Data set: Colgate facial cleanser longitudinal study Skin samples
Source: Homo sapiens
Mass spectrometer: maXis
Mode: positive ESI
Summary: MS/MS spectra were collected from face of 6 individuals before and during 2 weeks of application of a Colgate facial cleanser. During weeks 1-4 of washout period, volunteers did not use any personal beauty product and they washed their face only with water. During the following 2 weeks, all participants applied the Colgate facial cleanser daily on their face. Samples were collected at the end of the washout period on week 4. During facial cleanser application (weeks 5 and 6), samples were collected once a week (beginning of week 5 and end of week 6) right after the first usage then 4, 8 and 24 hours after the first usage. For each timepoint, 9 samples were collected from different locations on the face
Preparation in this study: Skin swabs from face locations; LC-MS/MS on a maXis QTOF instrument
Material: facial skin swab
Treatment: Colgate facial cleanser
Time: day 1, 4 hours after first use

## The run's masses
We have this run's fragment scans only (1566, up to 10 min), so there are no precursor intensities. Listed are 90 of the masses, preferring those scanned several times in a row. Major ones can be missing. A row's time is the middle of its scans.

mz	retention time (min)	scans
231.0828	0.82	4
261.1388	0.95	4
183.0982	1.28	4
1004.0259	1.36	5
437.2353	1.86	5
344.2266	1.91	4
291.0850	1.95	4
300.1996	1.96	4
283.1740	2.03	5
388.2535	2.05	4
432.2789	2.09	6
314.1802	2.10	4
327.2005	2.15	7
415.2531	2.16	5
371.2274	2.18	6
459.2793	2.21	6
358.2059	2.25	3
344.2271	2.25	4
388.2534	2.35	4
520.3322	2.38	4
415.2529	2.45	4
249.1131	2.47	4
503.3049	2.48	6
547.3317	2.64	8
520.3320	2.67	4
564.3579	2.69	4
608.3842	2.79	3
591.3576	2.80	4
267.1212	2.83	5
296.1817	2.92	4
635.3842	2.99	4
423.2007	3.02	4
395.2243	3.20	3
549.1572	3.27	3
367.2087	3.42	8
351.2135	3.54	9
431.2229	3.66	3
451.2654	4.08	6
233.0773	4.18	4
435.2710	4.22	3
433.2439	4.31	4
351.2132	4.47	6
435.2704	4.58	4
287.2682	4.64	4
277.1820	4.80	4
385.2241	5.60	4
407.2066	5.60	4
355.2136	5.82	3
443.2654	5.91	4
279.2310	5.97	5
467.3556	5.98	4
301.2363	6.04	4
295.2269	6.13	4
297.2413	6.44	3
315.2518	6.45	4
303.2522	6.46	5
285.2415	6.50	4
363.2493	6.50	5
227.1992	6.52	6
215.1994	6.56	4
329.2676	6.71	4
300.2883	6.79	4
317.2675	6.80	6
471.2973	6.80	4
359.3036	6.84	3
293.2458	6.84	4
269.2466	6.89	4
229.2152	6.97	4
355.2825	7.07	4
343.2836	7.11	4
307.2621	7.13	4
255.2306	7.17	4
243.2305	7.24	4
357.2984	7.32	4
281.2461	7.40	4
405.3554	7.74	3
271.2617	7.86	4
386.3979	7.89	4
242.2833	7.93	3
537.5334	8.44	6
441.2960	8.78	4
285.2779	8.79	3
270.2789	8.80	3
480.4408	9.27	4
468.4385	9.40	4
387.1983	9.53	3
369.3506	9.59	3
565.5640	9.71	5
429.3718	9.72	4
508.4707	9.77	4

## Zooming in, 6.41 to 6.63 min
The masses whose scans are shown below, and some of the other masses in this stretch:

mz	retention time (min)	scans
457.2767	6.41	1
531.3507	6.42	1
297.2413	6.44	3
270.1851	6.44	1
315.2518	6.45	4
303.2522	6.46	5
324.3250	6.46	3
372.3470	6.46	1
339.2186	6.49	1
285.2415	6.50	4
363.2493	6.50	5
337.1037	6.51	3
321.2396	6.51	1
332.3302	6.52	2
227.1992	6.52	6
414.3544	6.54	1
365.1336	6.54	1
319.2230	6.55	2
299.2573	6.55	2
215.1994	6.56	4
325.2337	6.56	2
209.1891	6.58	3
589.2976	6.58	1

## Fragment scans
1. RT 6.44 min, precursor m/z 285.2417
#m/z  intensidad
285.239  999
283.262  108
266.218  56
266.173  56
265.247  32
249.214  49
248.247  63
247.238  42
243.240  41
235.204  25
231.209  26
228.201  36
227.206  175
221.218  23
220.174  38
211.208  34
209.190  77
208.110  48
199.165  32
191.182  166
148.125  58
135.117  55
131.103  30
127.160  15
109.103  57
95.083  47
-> Losses from the precursor: 3 H2O to 231.209. Formula: undetermined. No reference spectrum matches.

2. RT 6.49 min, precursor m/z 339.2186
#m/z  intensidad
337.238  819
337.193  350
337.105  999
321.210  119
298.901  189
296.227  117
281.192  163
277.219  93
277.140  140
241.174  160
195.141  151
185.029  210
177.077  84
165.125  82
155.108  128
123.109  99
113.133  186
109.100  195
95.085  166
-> Best ion formula, uncertain: C16H35O5S+. A better scan would help confirm this. Much of the strong signal is not assigned to this ion.

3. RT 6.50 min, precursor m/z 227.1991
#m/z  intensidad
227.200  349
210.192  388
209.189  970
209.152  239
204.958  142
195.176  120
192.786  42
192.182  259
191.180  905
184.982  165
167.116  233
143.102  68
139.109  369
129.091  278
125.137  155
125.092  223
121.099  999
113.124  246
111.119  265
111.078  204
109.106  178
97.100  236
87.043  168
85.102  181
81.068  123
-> Losses from the precursor: H2O to 209.189. Ion C14H27O2+, likely [M+H]+ of C14H26O2; structure open.

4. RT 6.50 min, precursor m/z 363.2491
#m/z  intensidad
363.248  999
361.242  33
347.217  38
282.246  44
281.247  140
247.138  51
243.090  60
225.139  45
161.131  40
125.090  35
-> Assigned ions: 347.217 C19H32NaO4+, 281.247 C18H33O2+. Best ion formula, uncertain: C20H36NaO4+.

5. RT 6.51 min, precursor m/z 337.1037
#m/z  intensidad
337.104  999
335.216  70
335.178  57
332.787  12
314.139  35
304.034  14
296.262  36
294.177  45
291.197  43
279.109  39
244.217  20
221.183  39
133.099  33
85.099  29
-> Composition C18H18NaO5+; not identified further. Another ion of the same compound would help confirm this.

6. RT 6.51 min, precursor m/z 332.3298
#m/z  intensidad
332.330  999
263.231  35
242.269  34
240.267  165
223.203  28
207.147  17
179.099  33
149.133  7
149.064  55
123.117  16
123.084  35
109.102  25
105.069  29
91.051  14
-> Assigned ions: 240.267 C16H34N+, 105.069 C8H9+. Benzyl-dimethyl-tetradecylammonium, CCCCCCCCCCCCCC[N+](C)(C)Cc1ccccc1 or a close isomer (C23H42N, [M]+).

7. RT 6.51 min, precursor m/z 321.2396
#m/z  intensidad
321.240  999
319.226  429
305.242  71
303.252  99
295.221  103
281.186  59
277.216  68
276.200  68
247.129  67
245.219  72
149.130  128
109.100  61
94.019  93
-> Best ion formula, uncertain: C20H33O3+. A better scan would help confirm this.

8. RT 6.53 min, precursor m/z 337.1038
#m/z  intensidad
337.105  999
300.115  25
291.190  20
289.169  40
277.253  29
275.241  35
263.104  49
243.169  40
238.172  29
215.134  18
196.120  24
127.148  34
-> Losses from the precursor: C2H2O3 to 263.104. Composition C18H18NaO5+; not identified further. Another ion of the same compound would help confirm this.

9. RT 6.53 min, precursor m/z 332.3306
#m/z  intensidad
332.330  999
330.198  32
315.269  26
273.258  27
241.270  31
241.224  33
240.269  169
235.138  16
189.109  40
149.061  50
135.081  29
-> Losses from the precursor: C3H9N to 273.258. Fragments: 273.258 C20H33+, 240.269 C16H34N+. Tentatively Benzyl-dimethyl-tetradecylammonium, CCCCCCCCCCCCCC[N+](C)(C)Cc1ccccc1 or a related isomer (C23H42N, [M]+).

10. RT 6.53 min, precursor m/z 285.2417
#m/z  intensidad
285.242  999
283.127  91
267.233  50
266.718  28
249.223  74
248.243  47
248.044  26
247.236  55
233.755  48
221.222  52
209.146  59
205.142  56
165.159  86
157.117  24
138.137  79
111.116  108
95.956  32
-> Losses from the precursor: H2O to 267.233. Best ion formula, uncertain: C17H33O3+.

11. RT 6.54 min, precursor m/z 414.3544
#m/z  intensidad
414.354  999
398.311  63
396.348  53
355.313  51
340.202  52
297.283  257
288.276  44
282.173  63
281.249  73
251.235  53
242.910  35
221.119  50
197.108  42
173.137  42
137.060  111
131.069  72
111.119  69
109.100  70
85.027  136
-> Best ion formula, uncertain: C24H48NO4+. A better scan would help confirm this.

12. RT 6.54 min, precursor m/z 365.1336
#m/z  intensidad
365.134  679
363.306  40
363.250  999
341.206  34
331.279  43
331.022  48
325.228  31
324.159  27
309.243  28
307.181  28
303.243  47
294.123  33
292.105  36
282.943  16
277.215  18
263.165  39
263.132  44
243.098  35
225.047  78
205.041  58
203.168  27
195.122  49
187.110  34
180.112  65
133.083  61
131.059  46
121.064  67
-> Best ion formula, uncertain: C20H22NaO5+. Another ion of the same compound would help confirm this.

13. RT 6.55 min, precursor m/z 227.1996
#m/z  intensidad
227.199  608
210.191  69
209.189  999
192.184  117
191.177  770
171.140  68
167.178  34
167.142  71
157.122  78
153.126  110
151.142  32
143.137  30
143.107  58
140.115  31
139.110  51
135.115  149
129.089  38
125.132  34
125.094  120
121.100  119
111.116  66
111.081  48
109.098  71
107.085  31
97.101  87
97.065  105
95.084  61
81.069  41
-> Losses from the precursor: H2O to 209.189. Assigned product ions: 209.189 C14H25O+, 121.100 C9H13+, 97.101 C7H13+, 97.065 C6H9O+. Tentatively delta-Tetradecalactone, CCCCCCCCCC1CCCC(=O)O1 or a related isomer (C14H26O2, [M+H]+).

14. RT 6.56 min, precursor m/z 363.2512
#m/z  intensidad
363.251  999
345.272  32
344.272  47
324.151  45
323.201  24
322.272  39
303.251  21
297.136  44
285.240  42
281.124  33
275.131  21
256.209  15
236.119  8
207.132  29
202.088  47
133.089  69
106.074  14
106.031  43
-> Best ion formula, uncertain: C20H36NaO4+. A better scan would help confirm this.

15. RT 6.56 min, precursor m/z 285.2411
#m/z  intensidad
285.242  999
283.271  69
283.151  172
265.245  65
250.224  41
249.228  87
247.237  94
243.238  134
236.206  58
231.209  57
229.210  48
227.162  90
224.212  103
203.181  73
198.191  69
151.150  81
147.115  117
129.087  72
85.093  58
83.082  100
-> Losses from the precursor: 3 H2O to 231.209. Best ion formula, uncertain: C17H33O3+. A better scan would help confirm this.

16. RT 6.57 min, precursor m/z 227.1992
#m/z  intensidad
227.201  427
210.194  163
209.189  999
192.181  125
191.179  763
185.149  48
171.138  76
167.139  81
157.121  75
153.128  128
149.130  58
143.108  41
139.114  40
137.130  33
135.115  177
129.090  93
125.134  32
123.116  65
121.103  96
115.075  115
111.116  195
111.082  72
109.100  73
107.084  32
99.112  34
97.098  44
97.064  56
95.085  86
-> Losses from the precursor: H2O to 209.189, 2 H2O to 191.179. Assigned ions: 209.189 C14H25O+, 191.179 C14H23+, 111.116 C8H15+. Tentatively delta-Tetradecalactone, CCCCCCCCCC1CCCC(=O)O1 or a related isomer (C14H26O2, [M+H]+).
Chance of each structure for C14H26O2 [M+H]+:
delta-Tetradecalactone, CCCCCCCCCC1CCCC(=O)O1 (0.36)
gamma-Tetradecalactone, CCCCCCCCCCC1CCC(=O)O1 (0.07)
8-heptyloxocan-2-one, CCCCCCCC1CCCCCC(=O)O1 (0.04)
not listed (0.53)

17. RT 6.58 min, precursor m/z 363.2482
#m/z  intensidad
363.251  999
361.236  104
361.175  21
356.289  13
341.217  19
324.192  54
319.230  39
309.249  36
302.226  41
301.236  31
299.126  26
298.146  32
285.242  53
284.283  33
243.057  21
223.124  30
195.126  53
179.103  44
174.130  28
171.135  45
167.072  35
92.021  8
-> Best ion formula, uncertain: C20H36NaO4+. A better scan would help confirm this.

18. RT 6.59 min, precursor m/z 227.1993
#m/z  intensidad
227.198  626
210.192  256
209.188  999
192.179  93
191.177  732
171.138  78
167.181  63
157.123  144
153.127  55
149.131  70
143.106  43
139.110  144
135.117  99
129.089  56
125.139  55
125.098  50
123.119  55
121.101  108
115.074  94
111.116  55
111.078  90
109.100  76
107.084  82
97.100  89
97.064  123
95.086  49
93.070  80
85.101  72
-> Losses from the precursor: H2O to 209.188, 2 H2O to 191.177. Fragments: 209.188 C14H25O+, 157.123 C9H17O2+. Tentatively delta-Tetradecalactone, CCCCCCCCCC1CCCC(=O)O1 or a related isomer (C14H26O2, [M+H]+).
Chance of each structure for C14H26O2 [M+H]+:
delta-Tetradecalactone, CCCCCCCCCC1CCCC(=O)O1 (0.36)
gamma-Tetradecalactone, CCCCCCCCCCC1CCC(=O)O1 (0.07)
8-heptyloxocan-2-one, CCCCCCCC1CCCCCC(=O)O1 (0.04)
not listed (0.53)

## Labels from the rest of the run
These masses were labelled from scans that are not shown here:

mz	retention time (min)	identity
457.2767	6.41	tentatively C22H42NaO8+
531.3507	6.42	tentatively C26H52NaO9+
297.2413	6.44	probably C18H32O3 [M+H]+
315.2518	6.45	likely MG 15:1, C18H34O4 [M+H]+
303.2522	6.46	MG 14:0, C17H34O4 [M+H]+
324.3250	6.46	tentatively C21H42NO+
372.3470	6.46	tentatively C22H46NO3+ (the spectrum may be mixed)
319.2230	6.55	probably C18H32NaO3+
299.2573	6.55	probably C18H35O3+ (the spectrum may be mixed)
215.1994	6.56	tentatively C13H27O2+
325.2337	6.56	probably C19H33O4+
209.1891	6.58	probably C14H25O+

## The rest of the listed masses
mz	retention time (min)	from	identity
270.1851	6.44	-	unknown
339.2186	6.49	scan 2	tentatively C16H35O5S+ (the spectrum may be mixed), in a PEG-type series, so probably a contaminant
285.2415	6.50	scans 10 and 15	tentatively C17H33O3+
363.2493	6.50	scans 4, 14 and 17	tentatively C20H36NaO4+
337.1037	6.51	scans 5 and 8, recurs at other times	probably C18H18NaO5+ (perhaps background, or a peak's tail)
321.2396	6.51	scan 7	tentatively C20H33O3+
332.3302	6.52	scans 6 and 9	likely Benzyl-dimethyl-tetradecylammonium or an isomer, C23H42N [M]+, usually a lab contaminant
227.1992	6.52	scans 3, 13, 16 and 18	tentatively delta-Tetradecalactone or an isomer, C14H26O2 [M+H]+
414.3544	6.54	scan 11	tentatively C24H48NO4+
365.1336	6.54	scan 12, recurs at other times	tentatively C20H22NaO5+ (perhaps background, or a peak's tail)
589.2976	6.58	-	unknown